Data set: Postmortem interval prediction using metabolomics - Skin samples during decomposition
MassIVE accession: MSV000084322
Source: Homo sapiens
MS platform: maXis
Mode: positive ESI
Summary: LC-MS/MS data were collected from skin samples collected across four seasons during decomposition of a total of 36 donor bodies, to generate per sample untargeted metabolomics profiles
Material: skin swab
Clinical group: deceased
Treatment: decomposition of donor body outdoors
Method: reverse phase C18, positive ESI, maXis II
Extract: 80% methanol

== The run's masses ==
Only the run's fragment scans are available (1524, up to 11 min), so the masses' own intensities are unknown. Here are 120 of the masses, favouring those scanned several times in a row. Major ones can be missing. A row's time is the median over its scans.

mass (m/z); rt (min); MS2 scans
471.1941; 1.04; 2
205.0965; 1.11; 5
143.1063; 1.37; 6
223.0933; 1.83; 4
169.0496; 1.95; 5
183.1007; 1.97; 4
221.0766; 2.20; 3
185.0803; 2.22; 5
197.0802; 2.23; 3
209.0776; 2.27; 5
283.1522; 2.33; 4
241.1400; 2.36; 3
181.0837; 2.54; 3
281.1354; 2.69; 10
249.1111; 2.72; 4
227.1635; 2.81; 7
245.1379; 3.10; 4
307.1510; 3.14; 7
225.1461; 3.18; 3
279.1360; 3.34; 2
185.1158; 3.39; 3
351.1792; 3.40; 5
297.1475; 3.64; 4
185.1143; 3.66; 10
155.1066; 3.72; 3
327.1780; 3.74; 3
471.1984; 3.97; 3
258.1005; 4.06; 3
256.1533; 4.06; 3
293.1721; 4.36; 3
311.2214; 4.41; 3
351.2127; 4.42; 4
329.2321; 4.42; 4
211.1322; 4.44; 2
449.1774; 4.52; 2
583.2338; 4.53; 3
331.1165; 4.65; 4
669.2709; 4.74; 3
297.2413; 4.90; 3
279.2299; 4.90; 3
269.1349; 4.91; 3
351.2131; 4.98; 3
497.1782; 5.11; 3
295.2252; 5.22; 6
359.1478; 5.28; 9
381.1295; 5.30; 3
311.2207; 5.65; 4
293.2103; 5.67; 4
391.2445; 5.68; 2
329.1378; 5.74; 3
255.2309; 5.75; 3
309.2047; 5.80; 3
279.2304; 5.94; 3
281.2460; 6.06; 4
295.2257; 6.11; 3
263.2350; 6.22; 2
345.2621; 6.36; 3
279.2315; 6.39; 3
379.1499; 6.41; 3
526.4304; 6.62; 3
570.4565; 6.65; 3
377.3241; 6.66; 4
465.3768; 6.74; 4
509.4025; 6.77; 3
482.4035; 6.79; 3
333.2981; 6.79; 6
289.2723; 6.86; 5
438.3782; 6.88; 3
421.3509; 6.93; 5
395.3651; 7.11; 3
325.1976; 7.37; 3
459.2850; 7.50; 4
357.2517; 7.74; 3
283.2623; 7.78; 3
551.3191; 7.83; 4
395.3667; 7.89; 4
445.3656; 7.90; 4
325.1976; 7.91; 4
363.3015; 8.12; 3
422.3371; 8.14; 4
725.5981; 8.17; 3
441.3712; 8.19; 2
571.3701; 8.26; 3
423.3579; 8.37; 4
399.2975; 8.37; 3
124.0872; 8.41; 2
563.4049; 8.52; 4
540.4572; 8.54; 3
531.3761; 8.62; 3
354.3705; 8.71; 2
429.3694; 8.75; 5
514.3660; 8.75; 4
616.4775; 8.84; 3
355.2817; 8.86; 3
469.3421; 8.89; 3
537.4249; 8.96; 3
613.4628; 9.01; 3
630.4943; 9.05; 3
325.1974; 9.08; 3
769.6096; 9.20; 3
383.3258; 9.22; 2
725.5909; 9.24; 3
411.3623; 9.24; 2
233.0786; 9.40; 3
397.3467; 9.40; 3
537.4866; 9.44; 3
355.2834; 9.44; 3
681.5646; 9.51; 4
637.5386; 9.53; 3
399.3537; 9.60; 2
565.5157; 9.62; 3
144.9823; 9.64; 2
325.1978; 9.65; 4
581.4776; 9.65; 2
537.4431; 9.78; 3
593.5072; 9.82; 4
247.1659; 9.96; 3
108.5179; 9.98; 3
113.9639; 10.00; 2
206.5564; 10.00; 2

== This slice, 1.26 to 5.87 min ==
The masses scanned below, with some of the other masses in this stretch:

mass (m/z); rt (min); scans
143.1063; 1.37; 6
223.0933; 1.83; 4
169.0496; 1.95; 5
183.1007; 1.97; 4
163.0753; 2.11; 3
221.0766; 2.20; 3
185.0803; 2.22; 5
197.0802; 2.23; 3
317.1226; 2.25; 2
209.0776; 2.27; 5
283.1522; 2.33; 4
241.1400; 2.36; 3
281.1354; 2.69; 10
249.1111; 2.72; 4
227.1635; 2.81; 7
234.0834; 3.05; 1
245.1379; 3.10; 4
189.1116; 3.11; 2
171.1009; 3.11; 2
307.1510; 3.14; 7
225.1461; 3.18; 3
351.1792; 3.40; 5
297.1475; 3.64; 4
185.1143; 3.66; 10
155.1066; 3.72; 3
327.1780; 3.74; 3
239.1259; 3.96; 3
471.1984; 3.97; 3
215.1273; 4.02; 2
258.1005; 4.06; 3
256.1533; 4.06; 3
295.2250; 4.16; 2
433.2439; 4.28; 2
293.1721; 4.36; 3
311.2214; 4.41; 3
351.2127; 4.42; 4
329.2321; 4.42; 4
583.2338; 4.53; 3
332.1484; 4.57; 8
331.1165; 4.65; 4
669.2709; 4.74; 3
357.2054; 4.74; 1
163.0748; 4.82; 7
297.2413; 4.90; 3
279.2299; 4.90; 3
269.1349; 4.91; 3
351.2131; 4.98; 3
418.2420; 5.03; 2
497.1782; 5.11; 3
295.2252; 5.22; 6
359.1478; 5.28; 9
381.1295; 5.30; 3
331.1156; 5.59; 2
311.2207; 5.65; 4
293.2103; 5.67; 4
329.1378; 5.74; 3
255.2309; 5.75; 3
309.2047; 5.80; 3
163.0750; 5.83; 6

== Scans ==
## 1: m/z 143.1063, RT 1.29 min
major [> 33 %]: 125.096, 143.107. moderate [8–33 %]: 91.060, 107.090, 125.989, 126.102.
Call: C8H15O2+; most likely C8H14O2 as [M+H]+. No structure assigned.
Peak formulas, by exact mass:
143.107 C8H15O2+ (precursor)
125.096 C8H13O+
Chance of each structure for C8H14O2 [M+H]+:
gamma-Octanolactone, CCCCC1CCC(=O)O1 (0.32)
2,5-dimethylcyclohexene-1,3-diol, CC1=C(O)CC(C)CC1O (0.13)
2-ethyl-2-methyloxan-3-one, CCC1(C)OCCCC1=O (0.08)
something else (0.47)

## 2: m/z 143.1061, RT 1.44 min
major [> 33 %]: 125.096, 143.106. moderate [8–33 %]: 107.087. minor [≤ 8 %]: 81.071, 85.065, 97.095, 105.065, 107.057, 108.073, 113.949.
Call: C8H15O2+; most likely C8H14O2 as [M+H]+. No structure assigned.
Peak formulas, by exact mass:
143.106 C8H15O2+ (precursor)
125.096 C8H13O+
107.087 C8H11+
85.065 C5H9O+
81.071 C6H9+
Chance of each structure for C8H14O2 [M+H]+:
gamma-Octanolactone, CCCCC1CCC(=O)O1 (0.08)
3,6-Octanedione, CCC(=O)CCC(=O)CC (0.04)
6-methylheptane-2,5-dione, CC(=O)CCC(=O)C(C)C (0.04)
3-methylheptane-2,6-dione, CC(=O)CCC(C)C(C)=O (0.03)
2,5-Octanedione, CCCC(=O)CCC(C)=O (0.03)
something else (0.78)

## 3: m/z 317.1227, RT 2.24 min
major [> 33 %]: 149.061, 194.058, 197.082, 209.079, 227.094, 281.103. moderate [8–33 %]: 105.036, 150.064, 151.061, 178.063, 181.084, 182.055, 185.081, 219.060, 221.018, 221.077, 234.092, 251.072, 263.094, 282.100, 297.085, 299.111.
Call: Composition C14H21O8+; not identified further. May be an in-source fragment.
Peak formulas, by exact mass:
299.111 C14H19O7+
281.103 C14H17O6+
263.094 C14H15O5+
227.094 C11H15O5+
209.079 C11H13O4+
197.082 C10H13O4+
185.081 C9H13O4+
181.084 C10H13O3+
151.061 C5H11O5+
149.061 C9H9O2+

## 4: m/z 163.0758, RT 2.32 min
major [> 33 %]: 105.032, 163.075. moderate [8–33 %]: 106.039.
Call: Composition C10H11O2+; not identified further. May be an in-source fragment.
Peak formulas, by exact mass:
163.075 C10H11O2+ (precursor)
105.032 C7H5O+

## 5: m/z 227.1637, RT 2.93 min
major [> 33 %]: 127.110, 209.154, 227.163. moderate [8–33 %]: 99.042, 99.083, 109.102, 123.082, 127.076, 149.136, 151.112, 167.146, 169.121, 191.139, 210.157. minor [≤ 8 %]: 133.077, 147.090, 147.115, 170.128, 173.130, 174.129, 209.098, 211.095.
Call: C13H23O3+; most likely C13H22O3 as [M+H]+. No structure assigned.
Peak formulas, by exact mass:
227.163 C13H23O3+ (precursor)
209.154 C13H21O2+
169.121 C10H17O2+
151.112 C10H15O+
147.115 C11H15+
127.110 C8H15O+
127.076 C7H11O2+
123.082 C8H11O+
109.102 C8H13+

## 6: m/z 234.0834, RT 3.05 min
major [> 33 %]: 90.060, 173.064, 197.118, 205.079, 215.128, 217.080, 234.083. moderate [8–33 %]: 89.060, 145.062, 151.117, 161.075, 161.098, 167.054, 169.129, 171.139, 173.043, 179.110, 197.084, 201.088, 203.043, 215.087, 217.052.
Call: Precursor loses CH5N to 203.043. By mass alone: 89.060 C4H9O2+. Commonly read as 89.060 (polyethylene glycol unit), though other structures fit.

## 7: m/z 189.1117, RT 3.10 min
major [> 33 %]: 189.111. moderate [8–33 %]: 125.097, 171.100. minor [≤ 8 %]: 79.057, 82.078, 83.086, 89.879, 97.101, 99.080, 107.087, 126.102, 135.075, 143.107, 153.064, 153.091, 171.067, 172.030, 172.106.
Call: [M+H]+, C9H16O4, O=C(O)CCCCCCCC(=O)O, Azelaic acid [level 2]. Compound class: Lipids and lipid-like molecules / Fatty Acyls.
Peak formulas, by exact mass:
189.111 C9H17O4+ (precursor)
171.100 C9H15O3+
153.091 C9H13O2+
143.107 C8H15O2+
125.097 C8H13O+
107.087 C8H11+
97.101 C7H13+
83.086 C6H11+

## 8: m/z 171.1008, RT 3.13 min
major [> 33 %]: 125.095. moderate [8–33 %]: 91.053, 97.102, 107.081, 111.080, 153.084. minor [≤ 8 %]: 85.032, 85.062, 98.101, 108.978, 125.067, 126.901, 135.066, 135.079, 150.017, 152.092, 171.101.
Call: Appears at about the same time as scan 7, and the two masses fit one molecule, C9H16O4, as [M+H]+ there and [M+H-H2O]+ here. So this ion is probably C9H15O3+.
Peak formulas, by exact mass:
171.101 C9H15O3+ (precursor)
135.079 C9H11O+
125.095 C8H13O+
111.080 C7H11O+
97.102 C7H13+
91.053 C7H7+
Chance of each structure:
3,3,6,6-tetramethyloxane-2,5-dione, CC1(C)CC(=O)C(C)(C)OC1=O as [M+H]+ (0.05)
2,2-dimethyl-4-oxocyclohexane-1-carboxylic acid, CC1(C)CC(=O)CCC1C(=O)O as [M+H]+ (0.04)
Azelaic acid, O=C(O)CCCCCCCC(=O)O as [M+H-H2O]+ (0.04)
1,2,2-trimethyl-3-oxocyclopentane-1-carboxylic acid, CC1(C)C(=O)CCC1(C)C(=O)O as [M+H]+ (0.03)
something else (0.84)

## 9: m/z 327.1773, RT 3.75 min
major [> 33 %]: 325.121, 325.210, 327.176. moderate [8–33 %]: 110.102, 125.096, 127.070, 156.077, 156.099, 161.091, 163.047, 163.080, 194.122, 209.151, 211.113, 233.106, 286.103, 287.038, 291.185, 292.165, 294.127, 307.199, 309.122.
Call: Tentative composition C15H28NaO6+. Another ion of the same compound would help confirm this. Much of the strong signal is not assigned to this ion.

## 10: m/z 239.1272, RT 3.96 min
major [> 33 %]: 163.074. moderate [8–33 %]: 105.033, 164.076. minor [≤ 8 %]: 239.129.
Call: C13H19O4+; most likely C13H18O4 as [M+H]+. No structure assigned. Class: Benzene and substituted derivatives.
Peak formulas, by exact mass:
239.129 C13H19O4+ (precursor)
163.074 C10H11O2+
105.033 C7H5O+

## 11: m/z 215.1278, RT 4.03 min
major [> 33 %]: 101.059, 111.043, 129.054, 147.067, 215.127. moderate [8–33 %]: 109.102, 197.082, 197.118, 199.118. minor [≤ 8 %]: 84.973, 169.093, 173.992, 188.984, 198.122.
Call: C11H19O4+; most likely C11H18O4 as [M+H]+. No structure assigned.
Peak formulas, by exact mass:
215.127 C11H19O4+ (precursor)
197.118 C11H17O3+
147.067 C6H11O4+
129.054 C6H9O3+
111.043 C6H7O2+
109.102 C8H13+
101.059 C5H9O2+
Chance of each structure for C11H18O4 [M+H]+:
1,7-dioxacyclotridecane-8,13-dione, O=C1CCCCC(=O)OCCCCCO1 (0.16)
3,3-dimethyl-1,5-dioxacycloundecane-6,11-dione, CC1(C)COC(=O)CCCCC(=O)OC1 (0.13)
C=CCCCOC(=O)CCCCC(=O)O (in silico) (0.04)
something else (0.67)

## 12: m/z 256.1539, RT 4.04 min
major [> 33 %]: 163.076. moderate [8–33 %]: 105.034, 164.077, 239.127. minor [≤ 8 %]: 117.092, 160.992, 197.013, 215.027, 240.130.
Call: C13H22NO4+; most likely C13H18O4 as [M+NH4]+. No structure assigned. Class: Benzene and substituted derivatives.
Peak formulas, by exact mass:
239.127 C13H19O4+
163.076 C10H11O2+
105.034 C7H5O+
Chance of each structure for C13H18O4 [M+NH4]+:
1-(2-hydroxypropoxy)propan-2-yl benzoate, CC(O)COCC(C)OC(=O)c1ccccc1 (0.28)
1-(1-hydroxypropan-2-yloxy)propan-2-yl benzoate, CC(CO)OCC(C)OC(=O)c1ccccc1 (0.09)
2-(2-hydroxypropoxy)propyl benzoate, CC(O)COC(C)COC(=O)c1ccccc1 (0.07)
2-(1-hydroxypropan-2-yloxy)propyl benzoate, CC(CO)OC(C)COC(=O)c1ccccc1 (0.03)
something else (0.53)

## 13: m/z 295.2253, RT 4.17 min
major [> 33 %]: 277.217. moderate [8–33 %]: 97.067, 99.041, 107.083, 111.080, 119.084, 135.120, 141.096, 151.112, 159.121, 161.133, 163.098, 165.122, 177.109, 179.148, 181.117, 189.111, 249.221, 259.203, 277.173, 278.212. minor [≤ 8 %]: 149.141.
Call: Composition C18H31O3+; not identified further.
Peak formulas, by exact mass:
277.217 C18H29O2+
259.203 C18H27O+
249.221 C17H29O+
161.133 C12H17+
151.112 C10H15O+
119.084 C9H11+
111.080 C7H11O+

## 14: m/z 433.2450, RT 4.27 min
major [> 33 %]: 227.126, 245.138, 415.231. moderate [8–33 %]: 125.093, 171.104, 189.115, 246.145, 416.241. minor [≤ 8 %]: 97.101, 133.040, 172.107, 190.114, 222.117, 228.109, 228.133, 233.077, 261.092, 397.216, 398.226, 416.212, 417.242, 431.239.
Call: Tentative composition C21H37O9+.
Peak formulas, by exact mass:
415.231 C21H35O8+
245.138 C12H21O5+
227.126 C12H19O4+
97.101 C7H13+

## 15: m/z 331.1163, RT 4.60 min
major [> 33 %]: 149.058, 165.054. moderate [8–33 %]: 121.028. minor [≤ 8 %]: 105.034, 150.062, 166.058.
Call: C18H19O6+; most likely C18H18O6 as [M+H]+. No structure assigned. Class: Benzene and substituted derivatives.
Peak formulas, by exact mass:
165.054 C9H9O3+
149.058 C9H9O2+
121.028 C7H5O2+
105.034 C7H5O+
Chance of each structure for C18H18O6 [M+H]+:
O=C(OCCOCCOC(=O)c1ccc(O)cc1)c1ccccc1 (in silico) (0.15)
O=C(OCCOCCOC(=O)c1ccccc1O)c1ccccc1 (in silico) (0.03)
something else (0.82)

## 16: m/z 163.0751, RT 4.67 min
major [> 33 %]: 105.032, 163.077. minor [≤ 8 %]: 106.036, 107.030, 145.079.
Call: Composition C10H11O2+; not identified further. May be an in-source fragment.
Peak formulas, by exact mass:
163.077 C10H11O2+ (precursor)
105.032 C7H5O+

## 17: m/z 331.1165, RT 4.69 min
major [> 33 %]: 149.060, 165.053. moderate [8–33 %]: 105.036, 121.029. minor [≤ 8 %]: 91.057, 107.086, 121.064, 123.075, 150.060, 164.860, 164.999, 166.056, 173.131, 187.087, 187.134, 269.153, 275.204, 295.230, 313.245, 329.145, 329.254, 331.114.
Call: C18H19O6+; most likely C18H18O6 as [M+H]+. No structure assigned.
Peak formulas, by exact mass:
331.114 C18H19O6+ (precursor)
165.053 C9H9O3+
149.060 C9H9O2+
121.029 C7H5O2+
Chance of each structure for C18H18O6 [M+H]+:
O=C(OCCOCCOC(=O)c1ccc(O)cc1)c1ccccc1 (in silico) (0.15)
O=C(OCCOCCOC(=O)c1ccccc1O)c1ccccc1 (in silico) (0.03)
something else (0.82)

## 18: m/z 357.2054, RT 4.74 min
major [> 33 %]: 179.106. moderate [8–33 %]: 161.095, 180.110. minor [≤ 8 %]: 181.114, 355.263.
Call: Tentative composition C22H29O4+.
Peak formulas, by exact mass:
179.106 C11H15O2+
161.095 C11H13O+

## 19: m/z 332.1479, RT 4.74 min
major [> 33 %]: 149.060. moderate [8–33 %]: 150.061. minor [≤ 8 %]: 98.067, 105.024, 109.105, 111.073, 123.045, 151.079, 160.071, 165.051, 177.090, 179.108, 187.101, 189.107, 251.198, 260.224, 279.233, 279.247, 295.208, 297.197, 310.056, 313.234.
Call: Composition C18H22NO5+; not identified further.
Peak formulas, by exact mass:
179.108 C11H15O2+
177.090 C11H13O2+
149.060 C9H9O2+

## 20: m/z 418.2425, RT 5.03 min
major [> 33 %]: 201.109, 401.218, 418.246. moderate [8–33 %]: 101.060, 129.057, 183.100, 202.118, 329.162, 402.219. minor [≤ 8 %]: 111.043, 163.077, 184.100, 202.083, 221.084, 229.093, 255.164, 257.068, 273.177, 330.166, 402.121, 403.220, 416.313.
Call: Composition C20H36NO8+; not identified further.
Peak formulas, by exact mass:
418.246 C20H36NO8+ (precursor)
401.218 C20H33O8+
329.162 C16H25O7+
183.100 C10H15O3+
111.043 C6H7O2+
101.060 C5H9O2+

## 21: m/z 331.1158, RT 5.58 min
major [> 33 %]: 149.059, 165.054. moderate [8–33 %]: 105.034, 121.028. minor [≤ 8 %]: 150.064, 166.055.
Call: C18H19O6+; most likely C18H18O6 as [M+H]+. No structure assigned. Class: Benzene and substituted derivatives.
Peak formulas, by exact mass:
165.054 C9H9O3+
149.059 C9H9O2+
121.028 C7H5O2+
105.034 C7H5O+
Chance of each structure for C18H18O6 [M+H]+:
O=C(OCCOCCOC(=O)c1ccc(O)cc1)c1ccccc1 (in silico) (0.15)
O=C(OCCOCCOC(=O)c1ccccc1O)c1ccccc1 (in silico) (0.03)
something else (0.82)

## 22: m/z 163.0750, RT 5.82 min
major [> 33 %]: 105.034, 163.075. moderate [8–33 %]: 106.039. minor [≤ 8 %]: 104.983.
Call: Composition C10H11O2+; not identified further.
Peak formulas, by exact mass:
163.075 C10H11O2+ (precursor)
105.034 C7H5O+
Chance of each structure:
Allyl benzoate, C=CCOC(=O)c1ccccc1 as [M+H]+ (0.38)
Benzoylacetone, CC(=O)CC(=O)c1ccccc1 as [M+H]+ (0.11)
3-hydroxypropyl benzoate, O=C(OCCCO)c1ccccc1 as [M+H-H2O]+ (0.06)
something else (0.45)

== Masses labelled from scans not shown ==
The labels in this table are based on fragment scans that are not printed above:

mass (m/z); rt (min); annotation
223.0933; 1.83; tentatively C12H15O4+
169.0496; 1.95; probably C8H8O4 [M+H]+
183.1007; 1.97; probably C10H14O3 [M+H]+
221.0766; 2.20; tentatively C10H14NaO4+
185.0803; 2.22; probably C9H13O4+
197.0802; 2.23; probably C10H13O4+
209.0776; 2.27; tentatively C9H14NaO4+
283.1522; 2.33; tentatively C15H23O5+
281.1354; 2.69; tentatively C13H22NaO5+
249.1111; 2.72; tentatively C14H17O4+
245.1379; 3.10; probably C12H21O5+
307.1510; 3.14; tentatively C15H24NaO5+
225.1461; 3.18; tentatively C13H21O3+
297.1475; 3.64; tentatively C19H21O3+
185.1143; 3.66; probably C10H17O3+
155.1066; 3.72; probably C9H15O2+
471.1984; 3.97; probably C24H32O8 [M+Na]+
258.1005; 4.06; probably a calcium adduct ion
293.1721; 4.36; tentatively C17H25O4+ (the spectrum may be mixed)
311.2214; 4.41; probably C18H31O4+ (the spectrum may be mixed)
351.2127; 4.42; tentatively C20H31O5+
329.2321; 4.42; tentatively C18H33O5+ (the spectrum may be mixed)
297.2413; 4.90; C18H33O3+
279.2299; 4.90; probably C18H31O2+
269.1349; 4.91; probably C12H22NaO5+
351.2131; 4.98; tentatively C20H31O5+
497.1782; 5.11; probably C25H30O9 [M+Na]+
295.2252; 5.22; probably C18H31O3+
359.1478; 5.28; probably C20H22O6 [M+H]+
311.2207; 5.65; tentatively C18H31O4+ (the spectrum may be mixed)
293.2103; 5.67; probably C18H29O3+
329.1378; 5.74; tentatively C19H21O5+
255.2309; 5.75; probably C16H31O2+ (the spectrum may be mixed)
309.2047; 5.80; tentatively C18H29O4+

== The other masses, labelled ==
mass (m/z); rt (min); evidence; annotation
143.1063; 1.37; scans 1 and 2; probably C8H14O2 [M+H]+
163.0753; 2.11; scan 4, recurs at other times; C10H11O2+ (perhaps background, or a peak's tail)
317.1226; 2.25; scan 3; C14H21O8+
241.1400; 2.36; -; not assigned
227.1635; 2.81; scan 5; probably C13H22O3 [M+H]+
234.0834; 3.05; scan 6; not assigned
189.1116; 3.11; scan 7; putatively Azelaic acid, C9H16O4 [M+H]+
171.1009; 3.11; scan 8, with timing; probably [M+H-H2O]+ of the molecule that gives 189.1116 (putatively Azelaic acid)
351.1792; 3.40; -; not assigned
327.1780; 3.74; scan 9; tentatively C15H28NaO6+ (the spectrum may be mixed)
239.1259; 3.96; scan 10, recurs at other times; probably C13H18O4 [M+H]+ (perhaps background, or a peak's tail)
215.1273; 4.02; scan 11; probably C11H18O4 [M+H]+
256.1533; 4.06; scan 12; probably C13H18O4 [M+NH4]+
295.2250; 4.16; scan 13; C18H31O3+
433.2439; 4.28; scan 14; tentatively C21H37O9+
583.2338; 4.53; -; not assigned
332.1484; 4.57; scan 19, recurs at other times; C18H22NO5+ (perhaps background, or a peak's tail)
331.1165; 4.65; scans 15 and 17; probably C18H18O6 [M+H]+
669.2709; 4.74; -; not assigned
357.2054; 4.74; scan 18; tentatively C22H29O4+
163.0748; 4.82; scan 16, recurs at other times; C10H11O2+ (perhaps background, or a peak's tail)
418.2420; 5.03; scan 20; C20H36NO8+
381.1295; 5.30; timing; probably [M+Na]+ of the molecule that gives 359.1478 (C20H22O6)
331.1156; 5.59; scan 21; probably C18H18O6 [M+H]+
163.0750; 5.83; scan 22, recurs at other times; C10H11O2+ (perhaps background, or a peak's tail)

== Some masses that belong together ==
- At 3.11 min, 2 masses probably come from one molecule, putatively Azelaic acid (C9H16O4): 189.1116 [M+H]+ and 171.1009 [M+H-H2O]+.
- At 5.28 min, 2 masses probably come from one molecule, C20H22O6: 359.1478 [M+H]+ and 381.1295 [M+Na]+.